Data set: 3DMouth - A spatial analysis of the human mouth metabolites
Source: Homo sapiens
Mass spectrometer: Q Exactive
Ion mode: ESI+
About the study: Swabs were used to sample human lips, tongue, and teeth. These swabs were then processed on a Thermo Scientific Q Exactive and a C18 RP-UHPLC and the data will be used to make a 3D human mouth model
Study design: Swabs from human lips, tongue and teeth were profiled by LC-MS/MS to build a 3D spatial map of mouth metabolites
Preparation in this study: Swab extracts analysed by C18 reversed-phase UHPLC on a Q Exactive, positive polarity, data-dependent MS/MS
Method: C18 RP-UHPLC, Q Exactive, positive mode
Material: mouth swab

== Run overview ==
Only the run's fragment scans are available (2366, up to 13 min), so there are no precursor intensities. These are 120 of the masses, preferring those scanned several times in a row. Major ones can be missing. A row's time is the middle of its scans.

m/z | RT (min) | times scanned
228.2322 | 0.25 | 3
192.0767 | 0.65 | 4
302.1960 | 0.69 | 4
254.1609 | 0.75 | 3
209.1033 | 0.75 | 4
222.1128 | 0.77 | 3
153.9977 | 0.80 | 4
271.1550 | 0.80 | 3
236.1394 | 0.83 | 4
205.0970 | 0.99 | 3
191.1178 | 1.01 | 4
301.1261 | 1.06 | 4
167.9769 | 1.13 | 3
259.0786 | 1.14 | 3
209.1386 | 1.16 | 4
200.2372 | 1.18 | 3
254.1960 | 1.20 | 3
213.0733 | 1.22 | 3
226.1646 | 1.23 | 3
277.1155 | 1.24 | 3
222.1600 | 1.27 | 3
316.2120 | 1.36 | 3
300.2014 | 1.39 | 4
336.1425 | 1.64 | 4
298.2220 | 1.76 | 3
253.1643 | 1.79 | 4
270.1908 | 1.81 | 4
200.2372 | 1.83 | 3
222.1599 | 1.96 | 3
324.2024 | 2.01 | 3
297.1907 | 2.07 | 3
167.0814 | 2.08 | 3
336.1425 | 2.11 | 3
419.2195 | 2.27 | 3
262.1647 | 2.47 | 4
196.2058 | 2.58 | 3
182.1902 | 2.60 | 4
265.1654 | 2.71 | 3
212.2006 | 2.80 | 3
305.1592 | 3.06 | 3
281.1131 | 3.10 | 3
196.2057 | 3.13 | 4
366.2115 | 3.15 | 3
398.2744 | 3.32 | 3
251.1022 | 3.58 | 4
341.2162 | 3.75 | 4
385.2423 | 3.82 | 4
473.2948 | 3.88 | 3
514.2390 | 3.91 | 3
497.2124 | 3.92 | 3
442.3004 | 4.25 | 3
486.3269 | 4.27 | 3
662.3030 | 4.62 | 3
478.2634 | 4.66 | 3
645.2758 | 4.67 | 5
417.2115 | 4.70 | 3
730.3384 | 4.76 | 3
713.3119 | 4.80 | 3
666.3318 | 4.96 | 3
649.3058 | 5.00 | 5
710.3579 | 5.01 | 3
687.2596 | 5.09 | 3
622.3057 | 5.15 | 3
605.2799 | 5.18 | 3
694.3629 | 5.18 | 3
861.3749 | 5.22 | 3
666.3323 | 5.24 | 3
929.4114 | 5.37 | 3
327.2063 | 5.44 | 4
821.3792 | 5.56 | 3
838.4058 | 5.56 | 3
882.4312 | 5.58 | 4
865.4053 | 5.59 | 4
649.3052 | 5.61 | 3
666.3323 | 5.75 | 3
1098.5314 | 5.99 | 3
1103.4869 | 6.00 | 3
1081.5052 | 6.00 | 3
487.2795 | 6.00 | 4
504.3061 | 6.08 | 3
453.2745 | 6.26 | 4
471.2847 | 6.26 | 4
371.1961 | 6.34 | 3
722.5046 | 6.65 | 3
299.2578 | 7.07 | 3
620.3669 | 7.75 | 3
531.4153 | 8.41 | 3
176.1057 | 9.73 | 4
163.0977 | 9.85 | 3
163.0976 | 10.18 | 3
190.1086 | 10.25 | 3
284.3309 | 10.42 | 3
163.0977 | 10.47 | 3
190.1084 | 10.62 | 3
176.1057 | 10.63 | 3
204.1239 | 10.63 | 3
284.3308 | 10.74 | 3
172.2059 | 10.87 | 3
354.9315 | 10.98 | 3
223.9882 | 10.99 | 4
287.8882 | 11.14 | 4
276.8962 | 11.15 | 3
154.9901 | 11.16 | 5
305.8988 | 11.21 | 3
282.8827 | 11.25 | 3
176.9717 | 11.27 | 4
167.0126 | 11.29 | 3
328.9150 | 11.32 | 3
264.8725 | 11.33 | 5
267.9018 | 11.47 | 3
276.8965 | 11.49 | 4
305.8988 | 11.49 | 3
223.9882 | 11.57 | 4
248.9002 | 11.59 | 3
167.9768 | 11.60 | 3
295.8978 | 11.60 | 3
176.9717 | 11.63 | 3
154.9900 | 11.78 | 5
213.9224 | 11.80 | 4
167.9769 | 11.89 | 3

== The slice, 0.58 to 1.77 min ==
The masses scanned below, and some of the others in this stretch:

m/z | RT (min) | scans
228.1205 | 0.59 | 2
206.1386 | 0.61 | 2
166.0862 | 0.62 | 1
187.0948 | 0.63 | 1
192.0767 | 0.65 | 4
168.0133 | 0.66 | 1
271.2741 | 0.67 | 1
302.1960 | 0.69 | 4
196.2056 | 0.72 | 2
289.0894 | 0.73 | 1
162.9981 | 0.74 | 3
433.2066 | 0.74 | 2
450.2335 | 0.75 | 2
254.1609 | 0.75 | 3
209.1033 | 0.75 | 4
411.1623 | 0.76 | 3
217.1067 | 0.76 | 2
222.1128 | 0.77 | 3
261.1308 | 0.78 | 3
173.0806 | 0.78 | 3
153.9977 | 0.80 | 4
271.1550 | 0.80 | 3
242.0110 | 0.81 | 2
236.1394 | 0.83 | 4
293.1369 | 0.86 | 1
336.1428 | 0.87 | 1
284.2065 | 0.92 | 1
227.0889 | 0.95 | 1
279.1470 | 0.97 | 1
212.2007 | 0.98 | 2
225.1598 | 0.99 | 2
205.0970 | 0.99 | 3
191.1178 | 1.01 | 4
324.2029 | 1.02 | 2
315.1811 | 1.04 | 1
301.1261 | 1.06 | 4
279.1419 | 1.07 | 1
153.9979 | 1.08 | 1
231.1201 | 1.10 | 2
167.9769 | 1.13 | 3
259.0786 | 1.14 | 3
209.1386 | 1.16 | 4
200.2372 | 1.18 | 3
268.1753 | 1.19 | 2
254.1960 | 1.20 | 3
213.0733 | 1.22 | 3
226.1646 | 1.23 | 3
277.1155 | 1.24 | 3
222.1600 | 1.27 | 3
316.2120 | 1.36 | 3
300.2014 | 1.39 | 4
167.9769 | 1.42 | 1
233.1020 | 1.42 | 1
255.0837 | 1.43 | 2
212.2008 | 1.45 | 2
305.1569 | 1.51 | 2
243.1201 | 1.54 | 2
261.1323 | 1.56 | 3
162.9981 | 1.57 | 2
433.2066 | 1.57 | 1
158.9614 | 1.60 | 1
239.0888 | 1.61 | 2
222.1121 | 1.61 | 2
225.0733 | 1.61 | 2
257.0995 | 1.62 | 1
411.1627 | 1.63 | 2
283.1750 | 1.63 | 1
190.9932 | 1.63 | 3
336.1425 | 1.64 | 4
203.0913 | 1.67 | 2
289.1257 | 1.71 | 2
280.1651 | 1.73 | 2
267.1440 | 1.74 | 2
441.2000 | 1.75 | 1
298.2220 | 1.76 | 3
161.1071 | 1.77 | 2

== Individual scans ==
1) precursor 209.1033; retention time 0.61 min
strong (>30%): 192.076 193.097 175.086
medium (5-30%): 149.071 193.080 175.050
Ion C9H13N4O2+, likely [M+H]+ of C9H12N4O2; structure open.
Structure candidates for C9H12N4O2 [M+H]+, most likely first:
- 41% [3-(carbamoylamino)-4-methylphenyl]urea, Cc1ccc(NC(N)=O)cc1NC(N)=O
- 3% [3-(carbamoylamino)-2-methylphenyl]urea, Cc1c(NC(N)=O)cccc1NC(N)=O
- 56% none of these
Assigned peaks:
- m/z 149.071 C8H9N2O+ (CH4N2O lost)
- m/z 192.076 C9H10N3O2+ (NH3 lost)

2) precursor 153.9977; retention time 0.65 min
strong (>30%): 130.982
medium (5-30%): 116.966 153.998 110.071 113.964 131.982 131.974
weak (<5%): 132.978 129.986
Likely inorganic or metal-containing ion.

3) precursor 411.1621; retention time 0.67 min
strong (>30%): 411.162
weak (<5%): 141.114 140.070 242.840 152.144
Composition C18H28NaO9+; not identified further. Another ion of the same compound would help confirm this.

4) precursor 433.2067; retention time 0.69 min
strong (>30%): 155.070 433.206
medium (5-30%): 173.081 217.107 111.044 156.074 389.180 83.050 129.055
[M+H]+ of C20H32O10; best candidate, uncertain: 1,4,7,14,17,20-hexaoxacyclohexacosane-8,13,21,26-tetrone, O=C1CCCCC(=O)OCCOCCOC(=O)CCCCC(=O)OCCOCCO1.
Structure candidates for C20H32O10 [M+H]+, most likely first:
- 67% 1,4,7,14,17,20-hexaoxacyclohexacosane-8,13,21,26-tetrone, O=C1CCCCC(=O)OCCOCCOC(=O)CCCCC(=O)OCCOCCO1
- 33% none of these
Assigned peaks:
- m/z 83.050 C5H7O+
- m/z 111.044 C6H7O2+
- m/z 129.055 C6H9O3+
- m/z 173.081 C8H13O4+
- m/z 217.107 C10H17O5+
- m/z 389.180 C18H29O9+ (C2H4O lost)
- m/z 433.206 precursor

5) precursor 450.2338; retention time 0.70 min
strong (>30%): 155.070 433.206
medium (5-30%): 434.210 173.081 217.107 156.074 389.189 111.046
[M+NH4]+ of C20H32O10, probably 1,4,7,14,17,20-hexaoxacyclohexacosane-8,13,21,26-tetrone, O=C1CCCCC(=O)OCCOCCOC(=O)CCCCC(=O)OCCOCCO1. Likely class: Carboxylic acids and derivatives.
Structure candidates for C20H32O10 [M+NH4]+, most likely first:
- 73% 1,4,7,14,17,20-hexaoxacyclohexacosane-8,13,21,26-tetrone, O=C1CCCCC(=O)OCCOCCOC(=O)CCCCC(=O)OCCOCCO1
- 27% none of these
Assigned peaks:
- m/z 111.046 C6H7O2+
- m/z 173.081 C8H13O4+
- m/z 217.107 C10H17O5+
- m/z 433.206 C20H33O10+ (NH3 lost)

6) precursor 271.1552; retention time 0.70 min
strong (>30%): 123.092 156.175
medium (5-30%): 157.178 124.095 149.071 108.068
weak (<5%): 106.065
Ion formula probably C15H19N4O+.
Structure candidates for C15H18N4O [M+H]+, most likely first:
- 45% 1,3-bis(5-amino-2-methylphenyl)urea, Cc1ccc(N)cc1NC(=O)Nc1cc(N)ccc1C
- 5% 1,3-bis(3-amino-4-methylphenyl)urea, Cc1ccc(NC(=O)Nc2ccc(C)c(N)c2)cc1N
- 3% 1,3-bis(3-amino-2-methylphenyl)urea, Cc1c(N)cccc1NC(=O)Nc1cccc(N)c1C
- 47% none of these
Assigned peaks:
- m/z 106.065 C7H8N+ (C8H11N3O lost)
- m/z 123.092 C7H11N2+ (C8H8N2O lost)
- m/z 149.071 C8H9N2O+ (C7H10N2 lost)

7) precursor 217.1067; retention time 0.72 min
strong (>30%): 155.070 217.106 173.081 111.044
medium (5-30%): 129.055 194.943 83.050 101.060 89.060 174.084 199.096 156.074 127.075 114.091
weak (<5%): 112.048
[M+H]+ of C10H16O5; best candidate, uncertain: Lactone G (AA-DEG), O=C1CCCCC(=O)OCCOCCO1.
Structure candidates for C10H16O5 [M+H]+, most likely first:
- 63% Lactone G (AA-DEG), O=C1CCCCC(=O)OCCOCCO1
- 37% none of these
Assigned peaks:
- m/z 83.050 C5H7O+ (C5H10O4 lost)
- m/z 89.060 C4H9O2+ (C6H8O3 lost)
- m/z 101.060 C5H9O2+ (C5H8O3 lost)
- m/z 111.044 C6H7O2+ (C4H10O3 lost)
- m/z 127.075 C7H11O2+ (C3H6O3 lost)
- m/z 129.055 C6H9O3+ (C4H8O2 lost)
- m/z 173.081 C8H13O4+ (C2H4O lost)
- m/z 199.096 C10H15O4+ (H2O lost)
- m/z 217.106 precursor

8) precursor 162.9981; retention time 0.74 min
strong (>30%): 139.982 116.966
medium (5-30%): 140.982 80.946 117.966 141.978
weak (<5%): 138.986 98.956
Likely inorganic or metal-containing ion.

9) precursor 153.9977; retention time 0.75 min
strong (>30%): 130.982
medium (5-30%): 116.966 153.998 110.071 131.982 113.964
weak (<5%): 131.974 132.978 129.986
Likely inorganic or metal-containing ion.

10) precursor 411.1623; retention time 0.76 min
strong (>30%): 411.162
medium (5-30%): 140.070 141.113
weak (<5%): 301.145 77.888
Composition C18H28NaO9+; not identified further. Another ion of the same compound would help confirm this.

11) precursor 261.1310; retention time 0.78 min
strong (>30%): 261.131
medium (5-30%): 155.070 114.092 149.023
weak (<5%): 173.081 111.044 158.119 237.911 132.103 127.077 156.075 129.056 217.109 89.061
Probably not a sample metabolite as such: magnesium adduct ion, MgC12H19N3O2+.

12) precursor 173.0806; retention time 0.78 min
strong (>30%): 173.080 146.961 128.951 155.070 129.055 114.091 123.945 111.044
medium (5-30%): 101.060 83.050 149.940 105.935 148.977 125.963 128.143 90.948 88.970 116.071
Composition C8H13O4+; not identified further. May be an in-source fragment.

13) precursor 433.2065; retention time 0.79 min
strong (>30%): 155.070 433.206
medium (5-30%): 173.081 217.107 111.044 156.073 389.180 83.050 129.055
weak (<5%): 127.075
[M+H]+ of C20H32O10; best candidate, uncertain: 1,4,7,14,17,20-hexaoxacyclohexacosane-8,13,21,26-tetrone, O=C1CCCCC(=O)OCCOCCOC(=O)CCCCC(=O)OCCOCCO1.
Structure candidates for C20H32O10 [M+H]+, most likely first:
- 67% 1,4,7,14,17,20-hexaoxacyclohexacosane-8,13,21,26-tetrone, O=C1CCCCC(=O)OCCOCCOC(=O)CCCCC(=O)OCCOCCO1
- 33% none of these
Assigned peaks:
- m/z 83.050 C5H7O+
- m/z 111.044 C6H7O2+
- m/z 127.075 C7H11O2+
- m/z 129.055 C6H9O3+
- m/z 173.081 C8H13O4+
- m/z 217.107 C10H17O5+
- m/z 389.180 C18H29O9+ (C2H4O lost)
- m/z 433.206 precursor

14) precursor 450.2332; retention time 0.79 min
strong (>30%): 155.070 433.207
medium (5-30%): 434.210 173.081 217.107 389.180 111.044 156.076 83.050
[M+NH4]+ of C20H32O10, probably 1,4,7,14,17,20-hexaoxacyclohexacosane-8,13,21,26-tetrone, O=C1CCCCC(=O)OCCOCCOC(=O)CCCCC(=O)OCCOCCO1.
Structure candidates for C20H32O10 [M+NH4]+, most likely first:
- 74% 1,4,7,14,17,20-hexaoxacyclohexacosane-8,13,21,26-tetrone, O=C1CCCCC(=O)OCCOCCOC(=O)CCCCC(=O)OCCOCCO1
- 26% none of these
Assigned peaks:
- m/z 83.050 C5H7O+
- m/z 111.044 C6H7O2+
- m/z 173.081 C8H13O4+
- m/z 217.107 C10H17O5+
- m/z 389.180 C18H29O9+ (C2H7NO lost)
- m/z 433.207 C20H33O10+ (NH3 lost)

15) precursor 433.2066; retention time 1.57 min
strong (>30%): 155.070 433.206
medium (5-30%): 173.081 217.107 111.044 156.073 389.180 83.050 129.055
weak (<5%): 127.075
[M+H]+ of C20H32O10; best candidate, uncertain: 1,4,7,14,17,20-hexaoxacyclohexacosane-8,13,21,26-tetrone, O=C1CCCCC(=O)OCCOCCOC(=O)CCCCC(=O)OCCOCCO1.
Structure candidates for C20H32O10 [M+H]+, most likely first:
- 67% 1,4,7,14,17,20-hexaoxacyclohexacosane-8,13,21,26-tetrone, O=C1CCCCC(=O)OCCOCCOC(=O)CCCCC(=O)OCCOCCO1
- 33% none of these
Assigned peaks:
- m/z 83.050 C5H7O+
- m/z 111.044 C6H7O2+
- m/z 127.075 C7H11O2+
- m/z 129.055 C6H9O3+
- m/z 173.081 C8H13O4+
- m/z 217.107 C10H17O5+
- m/z 389.180 C18H29O9+ (C2H4O lost)
- m/z 433.206 precursor

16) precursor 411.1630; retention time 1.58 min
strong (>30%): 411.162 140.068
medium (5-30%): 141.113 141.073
Composition C18H28NaO9+; not identified further. Another ion of the same compound would help confirm this.

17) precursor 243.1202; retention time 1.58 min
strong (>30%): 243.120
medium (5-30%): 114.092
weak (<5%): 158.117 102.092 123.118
Composition C10H20NaO5+; not identified further. Another ion of the same compound would help confirm this.

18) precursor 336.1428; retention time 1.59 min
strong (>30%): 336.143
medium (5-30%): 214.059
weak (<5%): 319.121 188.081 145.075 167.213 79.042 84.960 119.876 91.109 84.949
Ion C16H19N5NaO2+, likely [M+Na]+ of C16H19N5O2; structure open.
Assigned peaks:
- m/z 214.059 C9H9N3NaO2+ (C7H10N2 lost)
- m/z 336.143 precursor

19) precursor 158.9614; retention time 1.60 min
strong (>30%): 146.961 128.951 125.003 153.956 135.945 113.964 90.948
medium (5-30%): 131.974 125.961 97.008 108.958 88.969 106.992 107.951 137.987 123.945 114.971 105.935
Likely salt cluster ion.

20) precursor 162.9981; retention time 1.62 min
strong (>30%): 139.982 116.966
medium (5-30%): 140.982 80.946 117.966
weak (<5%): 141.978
Likely inorganic or metal-containing ion.

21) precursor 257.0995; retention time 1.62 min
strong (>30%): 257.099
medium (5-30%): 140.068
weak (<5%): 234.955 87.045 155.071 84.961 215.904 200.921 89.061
Ion formula probably C10H18NaO6+. Another ion of the same compound would help confirm this.

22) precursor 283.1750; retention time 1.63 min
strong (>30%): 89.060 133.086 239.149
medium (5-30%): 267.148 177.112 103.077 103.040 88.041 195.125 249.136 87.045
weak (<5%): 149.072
Ion C12H27O7+, likely [M+H]+ of C12H26O7; structure open.
Structure candidates for C12H26O7 [M+H]+, most likely first:
- 38% Hexaethylene glycol, OCCOCCOCCOCCOCCOCCO
- 62% none of these
Assigned peaks:
- m/z 87.045 C4H7O2+
- m/z 89.060 C4H9O2+ (C8H18O5 lost)
- m/z 103.040 C4H7O3+
- m/z 103.077 C5H11O2+ (C7H16O5 lost)
- m/z 177.112 C8H17O4+ (C4H10O3 lost)
- m/z 195.125 C8H19O5+ (C4H8O2 lost)
- m/z 239.149 C10H23O6+ (C2H4O lost)
- m/z 249.136 C11H21O6+

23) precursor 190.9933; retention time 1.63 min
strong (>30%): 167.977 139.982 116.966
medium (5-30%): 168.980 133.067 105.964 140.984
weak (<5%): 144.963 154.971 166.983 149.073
Likely inorganic or metal-containing ion.

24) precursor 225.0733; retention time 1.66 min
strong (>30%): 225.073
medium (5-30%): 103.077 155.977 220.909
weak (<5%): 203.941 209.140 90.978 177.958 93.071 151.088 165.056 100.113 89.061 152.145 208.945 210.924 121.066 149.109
Composition C9H14NaO5+; not identified further. Another ion of the same compound would help confirm this.

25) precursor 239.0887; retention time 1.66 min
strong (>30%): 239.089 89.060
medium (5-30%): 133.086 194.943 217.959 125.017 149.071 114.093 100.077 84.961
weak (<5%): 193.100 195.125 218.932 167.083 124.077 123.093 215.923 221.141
Ion formula probably C10H16NaO5+. Another ion of the same compound would help confirm this.

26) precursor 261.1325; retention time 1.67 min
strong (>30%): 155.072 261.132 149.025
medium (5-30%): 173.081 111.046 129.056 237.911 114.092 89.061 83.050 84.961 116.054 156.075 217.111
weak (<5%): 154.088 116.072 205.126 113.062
Probably not a sample metabolite as such: magnesium adduct ion, MgC12H19N3O2+.

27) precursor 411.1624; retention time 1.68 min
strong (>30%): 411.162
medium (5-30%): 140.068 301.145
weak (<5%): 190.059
Composition C18H28NaO9+; not identified further. Another ion of the same compound would help confirm this.

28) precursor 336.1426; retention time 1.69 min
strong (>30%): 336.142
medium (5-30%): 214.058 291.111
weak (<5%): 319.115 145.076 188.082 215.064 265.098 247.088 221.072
Ion formula probably C16H19N5NaO2+. This scan alone may not settle the call.
Assigned peaks:
- m/z 214.058 C9H9N3NaO2+ (C7H10N2 lost)
- m/z 221.072 C14H9N2O+
- m/z 319.115 C16H16N4NaO2+ (NH3 lost)
- m/z 336.142 precursor

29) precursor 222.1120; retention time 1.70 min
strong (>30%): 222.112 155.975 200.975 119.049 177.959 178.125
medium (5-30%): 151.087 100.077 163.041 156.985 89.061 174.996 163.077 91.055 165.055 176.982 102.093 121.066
Ion formula probably C12H16NO3+. This scan alone may not settle the call.

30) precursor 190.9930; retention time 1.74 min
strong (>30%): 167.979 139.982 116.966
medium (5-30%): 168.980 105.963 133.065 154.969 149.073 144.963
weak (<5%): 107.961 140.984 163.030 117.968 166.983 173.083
Likely inorganic or metal-containing ion.

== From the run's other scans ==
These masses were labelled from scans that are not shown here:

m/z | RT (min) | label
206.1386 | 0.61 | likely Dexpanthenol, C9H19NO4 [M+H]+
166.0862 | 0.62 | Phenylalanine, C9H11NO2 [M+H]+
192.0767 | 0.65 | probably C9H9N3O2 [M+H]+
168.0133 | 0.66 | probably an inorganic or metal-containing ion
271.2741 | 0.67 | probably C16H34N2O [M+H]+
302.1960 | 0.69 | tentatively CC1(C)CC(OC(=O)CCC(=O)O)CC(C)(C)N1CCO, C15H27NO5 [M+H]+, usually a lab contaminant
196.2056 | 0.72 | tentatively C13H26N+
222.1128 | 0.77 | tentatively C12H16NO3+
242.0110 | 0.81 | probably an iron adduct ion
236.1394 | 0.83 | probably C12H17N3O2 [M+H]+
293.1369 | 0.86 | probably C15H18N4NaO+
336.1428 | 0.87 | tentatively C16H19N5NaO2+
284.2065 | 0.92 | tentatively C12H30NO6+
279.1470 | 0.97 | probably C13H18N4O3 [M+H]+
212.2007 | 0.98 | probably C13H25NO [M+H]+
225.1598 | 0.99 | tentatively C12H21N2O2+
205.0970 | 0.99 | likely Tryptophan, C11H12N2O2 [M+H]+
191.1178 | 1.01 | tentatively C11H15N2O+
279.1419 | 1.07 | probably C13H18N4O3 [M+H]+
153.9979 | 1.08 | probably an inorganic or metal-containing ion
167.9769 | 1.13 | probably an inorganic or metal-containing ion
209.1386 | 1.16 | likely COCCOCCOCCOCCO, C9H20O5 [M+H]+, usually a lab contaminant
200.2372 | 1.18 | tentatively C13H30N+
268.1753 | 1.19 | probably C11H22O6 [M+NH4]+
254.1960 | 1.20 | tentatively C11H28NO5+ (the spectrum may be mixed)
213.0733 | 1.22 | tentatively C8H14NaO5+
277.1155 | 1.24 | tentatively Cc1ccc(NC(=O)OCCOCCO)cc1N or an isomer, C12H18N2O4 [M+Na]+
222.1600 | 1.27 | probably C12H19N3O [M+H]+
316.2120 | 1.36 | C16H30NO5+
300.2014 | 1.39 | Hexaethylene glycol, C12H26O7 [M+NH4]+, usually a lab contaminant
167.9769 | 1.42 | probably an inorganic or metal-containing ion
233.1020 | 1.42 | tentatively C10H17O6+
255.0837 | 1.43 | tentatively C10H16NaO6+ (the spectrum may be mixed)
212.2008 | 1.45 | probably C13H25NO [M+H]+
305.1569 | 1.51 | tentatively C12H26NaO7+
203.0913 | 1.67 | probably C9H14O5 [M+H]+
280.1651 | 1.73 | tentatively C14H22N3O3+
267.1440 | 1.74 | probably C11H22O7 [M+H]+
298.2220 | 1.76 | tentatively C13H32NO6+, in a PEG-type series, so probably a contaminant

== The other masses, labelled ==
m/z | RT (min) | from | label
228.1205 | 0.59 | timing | probably [M+Na]+ of the molecule that gives 206.1386 (likely Dexpanthenol)
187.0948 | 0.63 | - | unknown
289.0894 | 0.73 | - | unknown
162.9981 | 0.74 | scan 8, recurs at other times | probably an inorganic or metal-containing ion (perhaps background, or a peak's tail)
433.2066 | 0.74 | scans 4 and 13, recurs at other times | tentatively 1,4,7,14,17,20-hexaoxacyclohexacosane-8,13,21,26-tetrone, C20H32O10 [M+H]+, usually a lab contaminant (perhaps background, or a peak's tail)
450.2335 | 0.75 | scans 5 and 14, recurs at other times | likely 1,4,7,14,17,20-hexaoxacyclohexacosane-8,13,21,26-tetrone, C20H32O10 [M+NH4]+, usually a lab contaminant (perhaps background, or a peak's tail)
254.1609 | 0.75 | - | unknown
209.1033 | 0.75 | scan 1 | probably C9H12N4O2 [M+H]+
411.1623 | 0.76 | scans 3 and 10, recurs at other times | probably C18H28NaO9+ (perhaps background, or a peak's tail)
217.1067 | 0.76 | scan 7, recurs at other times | tentatively Lactone G (AA-DEG), C10H16O5 [M+H]+, usually a lab contaminant (perhaps background, or a peak's tail)
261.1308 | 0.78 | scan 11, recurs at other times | probably a magnesium adduct ion (perhaps background, or a peak's tail)
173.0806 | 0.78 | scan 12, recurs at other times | probably C8H13O4+ (perhaps background, or a peak's tail)
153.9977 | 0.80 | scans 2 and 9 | probably an inorganic or metal-containing ion
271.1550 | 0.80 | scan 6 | tentatively C15H19N4O+
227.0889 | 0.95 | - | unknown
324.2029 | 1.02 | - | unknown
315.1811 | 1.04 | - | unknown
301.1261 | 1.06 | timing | probably [M+Na]+ of the molecule that gives 279.1419 (C13H18N4O3)
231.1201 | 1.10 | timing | probably [M+Na]+ of the molecule that gives 209.1386 (likely COCCOCCOCCOCCO), usually a lab contaminant
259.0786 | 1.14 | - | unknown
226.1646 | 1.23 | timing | probably [M+NH4]+ of the molecule that gives 209.1386 (likely COCCOCCOCCOCCO), usually a lab contaminant
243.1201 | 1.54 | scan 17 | probably C10H20NaO5+
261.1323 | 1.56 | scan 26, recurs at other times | probably a magnesium adduct ion (perhaps background, or a peak's tail)
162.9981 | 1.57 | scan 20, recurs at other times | probably an inorganic or metal-containing ion (perhaps background, or a peak's tail)
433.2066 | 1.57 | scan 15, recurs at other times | tentatively 1,4,7,14,17,20-hexaoxacyclohexacosane-8,13,21,26-tetrone, C20H32O10 [M+H]+, usually a lab contaminant (perhaps background, or a peak's tail)
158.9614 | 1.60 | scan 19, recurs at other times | probably a salt cluster ion (perhaps background, or a peak's tail)
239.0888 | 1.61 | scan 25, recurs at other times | tentatively C10H16NaO5+ (perhaps background, or a peak's tail)
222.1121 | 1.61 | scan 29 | tentatively C12H16NO3+
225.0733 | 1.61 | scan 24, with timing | probably [M+Na]+ of the molecule that gives 203.0913 (C9H14O5)
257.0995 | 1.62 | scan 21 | tentatively C10H18NaO6+
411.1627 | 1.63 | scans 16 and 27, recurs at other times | probably C18H28NaO9+ (perhaps background, or a peak's tail)
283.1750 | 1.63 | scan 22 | probably C12H26O7 [M+H]+, in a PEG-type series, so probably a contaminant
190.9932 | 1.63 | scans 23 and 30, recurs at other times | probably an inorganic or metal-containing ion (perhaps background, or a peak's tail)
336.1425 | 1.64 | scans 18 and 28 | probably C16H19N5O2 [M+Na]+
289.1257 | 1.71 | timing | probably [M+Na]+ of the molecule that gives 267.1440 (C11H22O7)
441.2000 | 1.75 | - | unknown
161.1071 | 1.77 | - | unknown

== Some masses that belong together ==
- At 0.61 min, 2 masses probably come from one molecule, likely Dexpanthenol (C9H19NO4): 206.1386 [M+H]+ and 228.1205 [M+Na]+.
- At 1.07 min, 2 masses probably come from one molecule, C13H18N4O3: 279.1419 [M+H]+ and 301.1261 [M+Na]+.
- At 1.16 min, 3 masses probably come from one molecule, likely COCCOCCOCCOCCO (C9H20O5), usually a lab contaminant: 209.1386 [M+H]+, 231.1201 [M+Na]+ and 226.1646 [M+NH4]+.
- At 1.67 min, 2 masses probably come from one molecule, C9H14O5: 203.0913 [M+H]+ and 225.0733 [M+Na]+.
- At 1.74 min, 2 masses probably come from one molecule, C11H22O7: 267.1440 [M+H]+ and 289.1257 [M+Na]+.